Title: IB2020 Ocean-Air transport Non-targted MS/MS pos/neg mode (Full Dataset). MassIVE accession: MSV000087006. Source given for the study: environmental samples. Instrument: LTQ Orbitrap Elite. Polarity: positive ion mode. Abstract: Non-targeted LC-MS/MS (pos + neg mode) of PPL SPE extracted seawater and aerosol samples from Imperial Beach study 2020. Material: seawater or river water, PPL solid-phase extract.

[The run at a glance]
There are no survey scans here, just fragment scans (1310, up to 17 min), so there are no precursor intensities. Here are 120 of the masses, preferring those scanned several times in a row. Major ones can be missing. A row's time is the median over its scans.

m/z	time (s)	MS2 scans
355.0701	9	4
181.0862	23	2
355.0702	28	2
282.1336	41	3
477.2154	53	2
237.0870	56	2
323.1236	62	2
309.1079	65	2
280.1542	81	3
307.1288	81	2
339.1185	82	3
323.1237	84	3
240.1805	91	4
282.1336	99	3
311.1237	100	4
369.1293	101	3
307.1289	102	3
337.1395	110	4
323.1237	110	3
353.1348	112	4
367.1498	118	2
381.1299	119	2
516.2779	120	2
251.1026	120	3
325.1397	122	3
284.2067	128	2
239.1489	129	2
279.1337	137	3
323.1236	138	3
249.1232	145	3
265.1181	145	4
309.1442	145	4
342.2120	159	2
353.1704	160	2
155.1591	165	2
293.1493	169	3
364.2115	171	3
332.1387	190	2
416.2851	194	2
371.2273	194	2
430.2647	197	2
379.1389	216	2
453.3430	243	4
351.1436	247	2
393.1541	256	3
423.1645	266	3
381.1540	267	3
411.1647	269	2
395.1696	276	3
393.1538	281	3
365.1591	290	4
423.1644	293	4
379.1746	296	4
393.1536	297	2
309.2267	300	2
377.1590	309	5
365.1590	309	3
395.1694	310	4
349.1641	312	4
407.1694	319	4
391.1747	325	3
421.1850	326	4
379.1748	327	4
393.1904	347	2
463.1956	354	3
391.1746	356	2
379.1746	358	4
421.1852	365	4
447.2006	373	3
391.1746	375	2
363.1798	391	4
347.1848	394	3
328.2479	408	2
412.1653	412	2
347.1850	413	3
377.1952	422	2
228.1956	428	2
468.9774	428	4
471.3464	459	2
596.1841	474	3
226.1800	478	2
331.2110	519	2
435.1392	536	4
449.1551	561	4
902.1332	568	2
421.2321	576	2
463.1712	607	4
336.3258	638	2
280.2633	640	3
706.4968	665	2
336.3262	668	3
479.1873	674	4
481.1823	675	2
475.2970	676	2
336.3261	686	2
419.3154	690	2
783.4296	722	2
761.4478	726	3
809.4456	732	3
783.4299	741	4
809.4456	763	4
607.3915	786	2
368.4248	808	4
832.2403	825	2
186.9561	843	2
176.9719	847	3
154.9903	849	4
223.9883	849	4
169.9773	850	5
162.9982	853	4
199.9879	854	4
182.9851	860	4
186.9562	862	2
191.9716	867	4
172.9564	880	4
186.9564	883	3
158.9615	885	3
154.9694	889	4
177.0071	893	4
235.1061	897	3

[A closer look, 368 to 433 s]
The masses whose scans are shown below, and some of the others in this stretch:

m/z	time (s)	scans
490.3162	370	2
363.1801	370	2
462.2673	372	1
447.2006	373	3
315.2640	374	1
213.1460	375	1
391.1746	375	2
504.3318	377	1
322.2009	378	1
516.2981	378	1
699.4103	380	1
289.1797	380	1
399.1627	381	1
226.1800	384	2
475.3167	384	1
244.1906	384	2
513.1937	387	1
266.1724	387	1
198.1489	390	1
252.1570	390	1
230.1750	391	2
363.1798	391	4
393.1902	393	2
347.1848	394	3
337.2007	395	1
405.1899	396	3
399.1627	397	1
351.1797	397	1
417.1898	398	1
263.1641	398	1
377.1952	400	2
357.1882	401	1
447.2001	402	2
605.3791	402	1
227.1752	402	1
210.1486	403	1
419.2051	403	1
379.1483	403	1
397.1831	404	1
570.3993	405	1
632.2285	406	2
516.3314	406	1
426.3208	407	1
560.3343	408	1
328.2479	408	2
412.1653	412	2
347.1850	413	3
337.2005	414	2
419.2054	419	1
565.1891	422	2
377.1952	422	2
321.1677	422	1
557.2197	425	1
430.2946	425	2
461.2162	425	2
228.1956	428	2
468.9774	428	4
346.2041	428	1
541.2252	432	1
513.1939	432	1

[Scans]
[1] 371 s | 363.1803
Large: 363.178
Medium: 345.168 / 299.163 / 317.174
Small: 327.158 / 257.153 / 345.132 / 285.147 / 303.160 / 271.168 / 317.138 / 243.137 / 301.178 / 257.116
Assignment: C20H27O6+; most likely C20H26O6 as [M+H]+. No structure assigned.
Annotated peaks: 243.137 = C16H19O2+ | 257.116 = C16H17O3+ | 257.153 = C17H21O2+ | 271.168 = C18H23O2+ (C2H4O4 lost) | 285.147 = C18H21O3+ (C2H6O3 lost) | 299.163 = C19H23O3+ (CH2O2 + H2O lost) | 301.178 = C19H25O3+ (CH2O3 lost) | 317.138 = C18H21O5+ (C2H6O lost) | 317.174 = C19H25O4+ (CH2O2 lost) | 327.158 = C20H23O4+ (2 H2O lost) | 345.168 = C20H25O5+ (H2O lost) | 363.178 = C20H27O6+ (precursor)

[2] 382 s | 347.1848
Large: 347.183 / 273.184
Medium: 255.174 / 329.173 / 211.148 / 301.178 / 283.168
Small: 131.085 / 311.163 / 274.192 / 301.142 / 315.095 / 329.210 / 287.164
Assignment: Composition C20H27O5+; not identified further.
Annotated peaks: 131.085 = C10H11+ | 211.148 = C16H19+ | 255.174 = C18H23O+ (C2H4O4 lost) | 273.184 = C18H25O2+ (C2H2O3 lost) | 274.192 = C18H26O2+• | 283.168 = C19H23O2+ (CH2O2 + H2O lost) | 287.164 = C18H23O3+ (C2H4O2 lost) | 301.142 = C18H21O4+ (C2H6O lost) | 301.178 = C19H25O3+ (CH2O2 lost) | 311.163 = C20H23O3+ (2 H2O lost) | 329.173 = C20H25O4+ (H2O lost) | 347.183 = C20H27O5+ (precursor)

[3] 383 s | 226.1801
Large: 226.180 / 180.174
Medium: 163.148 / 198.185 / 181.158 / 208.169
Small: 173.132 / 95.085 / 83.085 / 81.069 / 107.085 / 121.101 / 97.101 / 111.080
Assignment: Composition C13H24NO2+; not identified further.
Annotated peaks: 81.069 = C6H9+ | 83.085 = C6H11+ | 95.085 = C7H11+ | 97.101 = C7H13+ | 107.085 = C8H11+ | 111.080 = C7H11O+ | 121.101 = C9H13+ | 163.148 = C12H19+ (CH5NO2 lost) | 173.132 = C13H17+ (2 H2O + NH3 lost) | 180.174 = C12H22N+ (CH2O2 lost) | 181.158 = C12H21O+ (CH3NO lost) | 198.185 = C12H24NO+ (CO lost) | 208.169 = C13H22NO+ (H2O lost) | 226.180 = C13H24NO2+ (precursor)

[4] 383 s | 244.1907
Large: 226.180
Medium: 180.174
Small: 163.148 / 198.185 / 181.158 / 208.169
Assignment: C13H26NO3+; most likely C13H25NO3 as [M+H]+. No structure assigned.
Structure candidates for C13H25NO3 [M+H]+, most likely first: 13-amino-13-oxotridecanoic acid, NC(=O)CCCCCCCCCCCC(=O)O (in silico) 0.21 | not listed 0.79
Annotated peaks: 163.148 = C12H19+ | 180.174 = C12H22N+ (CH2O2 + H2O lost) | 181.158 = C12H21O+ (CH5NO2 lost) | 198.185 = C12H24NO+ (CH2O2 lost) | 208.169 = C13H22NO+ (2 H2O lost) | 226.180 = C13H24NO2+ (H2O lost)

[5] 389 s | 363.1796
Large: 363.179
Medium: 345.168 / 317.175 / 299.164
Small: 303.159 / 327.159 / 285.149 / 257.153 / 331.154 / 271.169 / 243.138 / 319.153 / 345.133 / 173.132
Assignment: C20H27O6+; most likely C20H26O6 as [M+H]+. No structure assigned.
Annotated peaks: 173.132 = C13H17+ | 243.138 = C16H19O2+ | 257.153 = C17H21O2+ | 271.169 = C18H23O2+ (C2H4O4 lost) | 299.164 = C19H23O3+ (CH2O2 + H2O lost) | 319.153 = C18H23O5+ (C2H4O lost) | 331.154 = C19H23O5+ (CH4O lost) | 345.168 = C20H25O5+ (H2O lost) | 363.179 = C20H27O6+ (precursor)

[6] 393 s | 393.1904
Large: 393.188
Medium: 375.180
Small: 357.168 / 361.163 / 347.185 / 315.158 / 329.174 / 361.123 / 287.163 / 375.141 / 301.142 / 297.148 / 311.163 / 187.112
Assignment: C21H29O7+; most likely C21H28O7 as [M+H]+. No structure assigned.
Structure candidates for C21H28O7 [M+H]+, most likely first: Nothospondin, COC1=C(C)C2CC(=O)OC3CC4C(C)C(O)C(O)C(=O)C4(C)C(C1=O)C32C 0.06 | COC1=C(C)C2CC(=O)OC3C(O)C4C(C)CC(O)C(=O)C4(C)C(C1=O)C23C 0.04 | COC1=CC(C)C2CC3OC(=O)CC4C(C)(O)C(O)C(=O)C(C2(C)C1=O)C34C 0.03 | COC1=CC(=O)C2CC3OC(=O)CC4C(C)C(OC)C(O)C(C2(C)C1=O)C34C 0.03 | not listed 0.84
Annotated peaks: 187.112 = C13H15O+ | 287.163 = C18H23O3+ | 297.148 = C19H21O3+ | 301.142 = C18H21O4+ (C3H8O3 lost) | 311.163 = C20H23O3+ | 315.158 = C19H23O4+ (C2H6O3 lost) | 329.174 = C20H25O4+ (CH2O2 + H2O lost) | 347.185 = C20H27O5+ (CH2O2 lost) | 357.168 = C21H25O5+ (2 H2O lost) | 361.163 = C20H25O6+ (CH4O lost) | 375.180 = C21H27O6+ (H2O lost) | 393.188 = C21H29O7+ (precursor)

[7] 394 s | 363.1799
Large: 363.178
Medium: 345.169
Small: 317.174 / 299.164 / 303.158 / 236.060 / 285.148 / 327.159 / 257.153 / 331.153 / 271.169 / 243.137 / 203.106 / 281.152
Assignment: C20H27O6+; most likely C20H26O6 as [M+H]+. No structure assigned.
Annotated peaks: 203.106 = C13H15O2+ | 243.137 = C16H19O2+ | 257.153 = C17H21O2+ | 271.169 = C18H23O2+ (C2H4O4 lost) | 281.152 = C19H21O2+ | 285.148 = C18H21O3+ (C2H6O3 lost) | 299.164 = C19H23O3+ (CH2O2 + H2O lost) | 303.158 = C18H23O4+ (C2H4O2 lost) | 317.174 = C19H25O4+ (CH2O2 lost) | 331.153 = C19H23O5+ (CH4O lost) | 345.169 = C20H25O5+ (H2O lost) | 363.178 = C20H27O6+ (precursor)

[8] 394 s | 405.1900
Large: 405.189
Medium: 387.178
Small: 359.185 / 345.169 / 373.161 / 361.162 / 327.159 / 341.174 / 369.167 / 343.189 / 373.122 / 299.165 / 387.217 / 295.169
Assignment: C22H29O7+; most likely C22H28O7 as [M+H]+. No structure assigned.
Annotated peaks: 295.169 = C20H23O2+ | 327.159 = C20H23O4+ (C2H6O3 lost) | 341.174 = C21H25O4+ (CH2O2 + H2O lost) | 343.189 = C21H27O4+ (CH2O3 lost) | 345.169 = C20H25O5+ (C2H4O2 lost) | 359.185 = C21H27O5+ (CH2O2 lost) | 369.167 = C22H25O5+ (2 H2O lost) | 387.178 = C22H27O6+ (H2O lost) | 405.189 = C22H29O7+ (precursor)

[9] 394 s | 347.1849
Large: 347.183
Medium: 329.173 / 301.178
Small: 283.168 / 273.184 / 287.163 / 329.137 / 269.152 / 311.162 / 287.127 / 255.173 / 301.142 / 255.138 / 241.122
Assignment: Composition C20H27O5+; not identified further.
Annotated peaks: 241.122 = C16H17O2+ | 255.138 = C17H19O2+ (C3H8O3 lost) | 255.173 = C18H23O+ (C2H4O4 lost) | 269.152 = C18H21O2+ (C2H6O3 lost) | 273.184 = C18H25O2+ (C2H2O3 lost) | 283.168 = C19H23O2+ (CH2O2 + H2O lost) | 287.127 = C17H19O4+ (C3H8O lost) | 287.163 = C18H23O3+ (C2H4O2 lost) | 301.142 = C18H21O4+ (C2H6O lost) | 301.178 = C19H25O3+ (CH2O2 lost) | 311.162 = C20H23O3+ (2 H2O lost) | 329.173 = C20H25O4+ (H2O lost) | 347.183 = C20H27O5+ (precursor)

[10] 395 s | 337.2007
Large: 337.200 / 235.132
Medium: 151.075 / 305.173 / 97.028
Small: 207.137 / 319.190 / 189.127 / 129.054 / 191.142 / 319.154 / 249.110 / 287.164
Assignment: Composition C19H29O5+; not identified further.
Annotated peaks: 97.028 = C5H5O2+ | 129.054 = C6H9O3+ | 151.075 = C9H11O2+ | 189.127 = C13H17O+ | 191.142 = C13H19O+ | 207.137 = C13H19O2+ | 235.132 = C14H19O3+ | 287.164 = C18H23O3+ | 305.173 = C18H25O4+ (CH4O lost) | 319.190 = C19H27O4+ (H2O lost) | 337.200 = C19H29O5+ (precursor)

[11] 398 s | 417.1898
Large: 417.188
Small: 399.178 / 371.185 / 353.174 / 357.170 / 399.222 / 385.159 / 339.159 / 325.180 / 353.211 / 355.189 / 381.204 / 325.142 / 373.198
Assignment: Tentative composition C23H29O7+.
Structure candidates for C23H28O7 [M+H]+, most likely first: COC(=O)C1C2=C(C(=O)C3(C)C(=O)CC(C)(O)C23)C23CCCC(C)(C)C2C1OC3=O 0.17 | not listed 0.83
Annotated peaks: 325.142 = C20H21O4+ (C3H8O3 lost) | 353.174 = C22H25O4+ (CH2O2 + H2O lost) | 355.189 = C22H27O4+ (CH2O3 lost) | 371.185 = C22H27O5+ (CH2O2 lost) | 373.198 = C22H29O5+ (CO2 lost) | 399.178 = C23H27O6+ (H2O lost) | 417.188 = C23H29O7+ (precursor)

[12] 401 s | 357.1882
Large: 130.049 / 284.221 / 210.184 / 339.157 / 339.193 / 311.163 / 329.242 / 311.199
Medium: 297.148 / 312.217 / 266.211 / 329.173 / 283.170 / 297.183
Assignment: Composition C16H30NaO7+; not identified further. Another ion of the same compound would help confirm this.

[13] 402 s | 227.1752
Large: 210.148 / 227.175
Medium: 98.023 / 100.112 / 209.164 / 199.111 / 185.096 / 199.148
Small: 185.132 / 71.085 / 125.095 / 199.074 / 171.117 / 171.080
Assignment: C12H23N2O2+; most likely C12H22N2O2 as [M+H]+. No structure assigned.
Structure candidates for C12H22N2O2 [M+H]+, most likely first: N'-octylbut-2-enediamide, CCCCCCCCNC(=O)C=CC(N)=O 0.18 | not listed 0.82
Annotated peaks: 71.085 = C5H11+ | 98.023 = C4H4NO2+ | 100.112 = C6H14N+ | 125.095 = C8H13O+ | 209.164 = C12H21N2O+ (H2O lost) | 210.148 = C12H20NO2+ (NH3 lost) | 227.175 = C12H23N2O2+ (precursor)

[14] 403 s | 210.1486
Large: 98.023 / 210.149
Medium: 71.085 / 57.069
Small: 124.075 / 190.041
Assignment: C12H20NO2+; most likely C12H19NO2 as [M+H]+. No structure assigned.
Structure candidates for C12H19NO2 [M+H]+, most likely first: Octyl cyanoacrylate, C=C(C#N)C(=O)OCCCCCCCC 0.41 | 1-octylpyrrole-2,5-dione, CCCCCCCCN1C(=O)C=CC1=O 0.05 | 1-(2-ethylhexyl)pyrrole-2,5-dione, CCCCC(CC)CN1C(=O)C=CC1=O 0.03 | 1-octan-3-ylpyrrole-2,5-dione, CCCCCC(CC)N1C(=O)C=CC1=O 0.03 | not listed 0.48
Annotated peaks: 57.069 = C4H9+ | 71.085 = C5H11+ | 98.023 = C4H4NO2+ | 124.075 = C7H10NO+ (C5H10O lost) | 210.149 = C12H20NO2+ (precursor)

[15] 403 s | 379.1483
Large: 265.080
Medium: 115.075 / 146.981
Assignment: C14H29NaO8P+; most likely C14H29O8P as [M+Na]+. No structure assigned.
Annotated peaks: 115.075 = C6H11O2+ | 146.981 = C2H5NaO4P+ | 265.080 = C8H19NaO6P+

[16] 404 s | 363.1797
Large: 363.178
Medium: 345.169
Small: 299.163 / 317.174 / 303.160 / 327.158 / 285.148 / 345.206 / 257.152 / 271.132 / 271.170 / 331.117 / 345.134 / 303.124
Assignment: C20H27O6+; most likely C20H26O6 as [M+H]+. No structure assigned.
Annotated peaks: 257.152 = C17H21O2+ | 271.132 = C17H19O3+ (C3H8O3 lost) | 285.148 = C18H21O3+ (C2H6O3 lost) | 299.163 = C19H23O3+ (CH2O2 + H2O lost) | 317.174 = C19H25O4+ (CH2O2 lost) | 327.158 = C20H23O4+ (2 H2O lost) | 345.169 = C20H25O5+ (H2O lost) | 363.178 = C20H27O6+ (precursor)

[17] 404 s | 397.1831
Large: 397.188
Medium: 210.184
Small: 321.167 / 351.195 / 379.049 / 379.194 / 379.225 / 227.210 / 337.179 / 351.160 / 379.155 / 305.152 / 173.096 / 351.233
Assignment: No formula scored well. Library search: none.

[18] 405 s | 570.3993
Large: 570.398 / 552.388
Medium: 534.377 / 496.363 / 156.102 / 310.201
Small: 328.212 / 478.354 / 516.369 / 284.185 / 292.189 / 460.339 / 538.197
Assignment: C31H56NO8+; most likely C31H55NO8 as [M+H]+. No structure assigned.
Annotated peaks: 156.102 = C8H14NO2+ | 284.185 = C15H26NO4+ | 292.189 = C17H26NO3+ | 310.201 = C17H28NO4+ | 460.339 = C28H46NO4+ | 496.363 = C28H50NO6+ (C3H6O2 lost) | 534.377 = C31H52NO6+ (2 H2O lost) | 552.388 = C31H54NO7+ (H2O lost) | 570.398 = C31H56NO8+ (precursor)

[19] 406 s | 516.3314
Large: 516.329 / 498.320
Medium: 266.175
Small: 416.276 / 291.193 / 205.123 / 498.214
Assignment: C30H46NO6+; most likely C30H45NO6 as [M+H]+. No structure assigned.
Annotated peaks: 266.175 = C15H24NO3+ | 498.320 = C30H44NO5+ (H2O lost) | 516.329 = C30H46NO6+ (precursor)

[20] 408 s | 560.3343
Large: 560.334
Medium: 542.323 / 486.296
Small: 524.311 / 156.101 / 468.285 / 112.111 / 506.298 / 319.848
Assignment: Precursor loses H2O to 542.323, 2 H2O to 524.311. Candidate ion formulas, none certain: C28H51NO8P+, score 0.80; C33H47NNaO5+, score 0.10. The first would be C28H50NO8P as [M+H]+. Assuming C28H51NO8P+: assigned ions: 542.323 C28H49NO7P+, 524.311 C28H47NO6P+, 486.296 C25H45NO6P+, 468.285 C25H43NO5P+, 156.101 C8H14NO2+, 112.111 C7H14N+. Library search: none.

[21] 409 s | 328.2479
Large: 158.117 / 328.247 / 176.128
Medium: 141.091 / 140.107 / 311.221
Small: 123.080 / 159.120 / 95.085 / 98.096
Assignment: [M+H]+ of C18H33NO4; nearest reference CC(C)CC1NC(=O)CCCCCCCC(C)OC(=O)CC1O, or a close isomer.
Annotated peaks: 123.080 = C8H11O+ | 140.107 = C8H14NO+ | 158.117 = C8H16NO2+ | 176.128 = C8H18NO3+ | 328.247 = C18H34NO4+ (precursor)

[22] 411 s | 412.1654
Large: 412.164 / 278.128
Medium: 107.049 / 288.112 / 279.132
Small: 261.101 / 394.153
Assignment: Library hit: Coelenteramide; C25H21N3O3; [M+H]+; OC(Cc1ccc(O)cc1)=Nc1ncc(-c2ccc(O)cc2)nc1Cc1ccccc1.
Annotated peaks: 107.049 = C7H7O+ hydroxybenzyl | 261.101 = C17H13N2O+ (piece *c1ncc(-c2ccc(O)cc2)nc1Cc1ccccc1) | 278.128 = C17H16N3O+ | 288.112 = C18H14N3O+ | 394.153 = C25H20N3O2+ (H2O lost) | 412.164 = C25H22N3O3+ (precursor)

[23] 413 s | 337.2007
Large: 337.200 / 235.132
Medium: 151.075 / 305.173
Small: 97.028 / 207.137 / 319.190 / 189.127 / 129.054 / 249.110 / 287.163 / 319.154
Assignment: Composition C19H29O5+; not identified further.
Annotated peaks: 97.028 = C5H5O2+ | 129.054 = C6H9O3+ | 151.075 = C9H11O2+ | 189.127 = C13H17O+ | 207.137 = C13H19O2+ | 235.132 = C14H19O3+ | 287.163 = C18H23O3+ | 305.173 = C18H25O4+ (CH4O lost) | 319.190 = C19H27O4+ (H2O lost) | 337.200 = C19H29O5+ (precursor)

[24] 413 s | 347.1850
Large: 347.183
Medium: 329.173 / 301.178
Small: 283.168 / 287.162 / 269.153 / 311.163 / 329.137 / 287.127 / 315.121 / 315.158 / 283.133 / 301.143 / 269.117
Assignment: Composition C20H27O5+; not identified further.
Annotated peaks: 269.117 = C17H17O3+ | 269.153 = C18H21O2+ (C2H6O3 lost) | 283.133 = C18H19O3+ | 283.168 = C19H23O2+ (CH2O2 + H2O lost) | 287.127 = C17H19O4+ (C3H8O lost) | 301.143 = C18H21O4+ (C2H6O lost) | 301.178 = C19H25O3+ (CH2O2 lost) | 311.163 = C20H23O3+ (2 H2O lost) | 315.158 = C19H23O4+ (CH4O lost) | 329.173 = C20H25O4+ (H2O lost) | 347.183 = C20H27O5+ (precursor)

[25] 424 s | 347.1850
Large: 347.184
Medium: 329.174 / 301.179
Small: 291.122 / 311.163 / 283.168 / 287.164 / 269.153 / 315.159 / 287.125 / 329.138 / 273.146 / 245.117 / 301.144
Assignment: Composition C20H27O5+; not identified further.
Annotated peaks: 245.117 = C15H17O3+ | 269.153 = C18H21O2+ (C2H6O3 lost) | 283.168 = C19H23O2+ (CH2O2 + H2O lost) | 287.164 = C18H23O3+ (C2H4O2 lost) | 291.122 = C16H19O5+ (C4H8 lost) | 301.179 = C19H25O3+ (CH2O2 lost) | 311.163 = C20H23O3+ (2 H2O lost) | 315.159 = C19H23O4+ (CH4O lost) | 329.174 = C20H25O4+ (H2O lost) | 347.184 = C20H27O5+ (precursor)

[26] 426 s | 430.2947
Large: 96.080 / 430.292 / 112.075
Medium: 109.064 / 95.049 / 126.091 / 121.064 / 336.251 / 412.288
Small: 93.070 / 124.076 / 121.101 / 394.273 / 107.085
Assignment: Composition C26H40NO4+; not identified further.
Annotated peaks: 93.070 = C7H9+ | 95.049 = C6H7O+ | 96.080 = C6H10N+ | 107.085 = C8H11+ | 109.064 = C7H9O+ | 112.075 = C6H10NO+ | 121.064 = C8H9O+ | 121.101 = C9H13+ | 124.076 = C7H10NO+ | 126.091 = C7H12NO+ | 336.251 = C20H34NO3+ (C6H6O lost) | 394.273 = C26H36NO2+ (2 H2O lost) | 430.292 = C26H40NO4+ (precursor)

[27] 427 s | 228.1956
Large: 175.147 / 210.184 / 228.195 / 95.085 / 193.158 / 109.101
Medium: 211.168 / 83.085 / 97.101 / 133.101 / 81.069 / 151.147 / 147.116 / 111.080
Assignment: Composition C13H26NO2+; not identified further.
Annotated peaks: 81.069 = C6H9+ | 83.085 = C6H11+ | 95.085 = C7H11+ | 97.101 = C7H13+ | 109.101 = C8H13+ | 111.080 = C7H11O+ | 133.101 = C10H13+ | 147.116 = C11H15+ | 151.147 = C11H19+ (C2H7NO2 lost) | 175.147 = C13H19+ (2 H2O + NH3 lost) | 193.158 = C13H21O+ (H2O + NH3 lost) | 210.184 = C13H24NO+ (H2O lost) | 211.168 = C13H23O2+ (NH3 lost) | 228.195 = C13H26NO2+ (precursor)

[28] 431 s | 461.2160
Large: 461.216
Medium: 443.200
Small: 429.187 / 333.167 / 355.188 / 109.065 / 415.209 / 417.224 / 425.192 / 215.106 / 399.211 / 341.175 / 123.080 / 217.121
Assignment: Composition C25H33O8+; not identified further.
Annotated peaks: 109.065 = C7H9O+ | 123.080 = C8H11O+ | 215.106 = C14H15O2+ | 217.121 = C14H17O2+ | 355.188 = C22H27O4+ | 415.209 = C24H31O6+ (CH2O2 lost) | 417.224 = C24H33O6+ (CO2 lost) | 461.216 = C25H33O8+ (precursor)

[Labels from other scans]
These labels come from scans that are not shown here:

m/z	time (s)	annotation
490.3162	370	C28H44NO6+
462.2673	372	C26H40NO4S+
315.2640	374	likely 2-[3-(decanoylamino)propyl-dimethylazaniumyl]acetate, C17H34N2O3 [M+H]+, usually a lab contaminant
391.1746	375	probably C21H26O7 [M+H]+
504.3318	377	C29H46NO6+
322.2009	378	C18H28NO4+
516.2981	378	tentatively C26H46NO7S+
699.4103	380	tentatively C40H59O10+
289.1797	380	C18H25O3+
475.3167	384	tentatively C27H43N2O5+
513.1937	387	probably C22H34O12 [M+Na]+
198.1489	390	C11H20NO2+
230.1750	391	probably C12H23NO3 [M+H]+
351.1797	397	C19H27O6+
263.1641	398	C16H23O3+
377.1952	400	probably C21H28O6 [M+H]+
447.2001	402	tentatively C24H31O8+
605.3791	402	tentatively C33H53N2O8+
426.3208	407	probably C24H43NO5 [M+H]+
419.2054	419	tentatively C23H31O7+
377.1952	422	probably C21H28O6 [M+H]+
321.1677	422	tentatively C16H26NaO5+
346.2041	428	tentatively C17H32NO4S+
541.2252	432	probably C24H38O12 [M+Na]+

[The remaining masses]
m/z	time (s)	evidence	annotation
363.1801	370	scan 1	probably C20H26O6 [M+H]+
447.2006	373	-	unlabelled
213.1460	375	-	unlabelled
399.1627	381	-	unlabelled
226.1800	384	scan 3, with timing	probably [M+H-H2O]+ of the molecule that gives 244.1906 (C13H25NO3)
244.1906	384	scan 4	probably C13H25NO3 [M+H]+
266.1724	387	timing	probably [M+Na]+ of the molecule that gives 244.1906 (C13H25NO3)
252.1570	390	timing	probably [M+Na]+ of the molecule that gives 230.1750 (C12H23NO3)
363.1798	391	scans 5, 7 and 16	probably C20H26O6 [M+H]+
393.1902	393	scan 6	probably C21H28O7 [M+H]+
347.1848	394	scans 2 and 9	C20H27O5+
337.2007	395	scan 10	C19H29O5+
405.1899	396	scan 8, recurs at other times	probably C22H28O7 [M+H]+ (perhaps background, or a peak's tail)
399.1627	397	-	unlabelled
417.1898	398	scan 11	tentatively C23H29O7+
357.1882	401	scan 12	probably C16H30NaO7+
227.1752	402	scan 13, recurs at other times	probably C12H22N2O2 [M+H]+ (perhaps background, or a peak's tail)
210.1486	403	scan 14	probably C12H19NO2 [M+H]+
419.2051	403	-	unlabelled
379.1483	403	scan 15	probably C14H29O8P [M+Na]+
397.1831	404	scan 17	unlabelled
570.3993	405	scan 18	probably C31H55NO8 [M+H]+
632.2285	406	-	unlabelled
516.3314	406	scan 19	probably C30H45NO6 [M+H]+
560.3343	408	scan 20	unlabelled
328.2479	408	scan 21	tentatively CC(C)CC1NC(=O)CCCCCCCC(C)OC(=O)CC1O or an isomer, C18H33NO4 [M+H]+
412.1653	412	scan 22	putatively Coelenteramide, C25H21N3O3 [M+H]+
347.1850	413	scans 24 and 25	C20H27O5+
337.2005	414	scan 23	C19H29O5+
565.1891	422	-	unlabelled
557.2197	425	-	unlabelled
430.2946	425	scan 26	C26H40NO4+
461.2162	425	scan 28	C25H33O8+
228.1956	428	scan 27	C13H26NO2+
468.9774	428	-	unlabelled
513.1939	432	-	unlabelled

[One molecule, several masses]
- At 384 s, 3 masses probably come from one molecule, C13H25NO3: 244.1906 [M+H]+, 266.1724 [M+Na]+ and 226.1800 [M+H-H2O]+.
- At 391 s, 2 masses probably come from one molecule, C12H23NO3: 230.1750 [M+H]+ and 252.1570 [M+Na]+.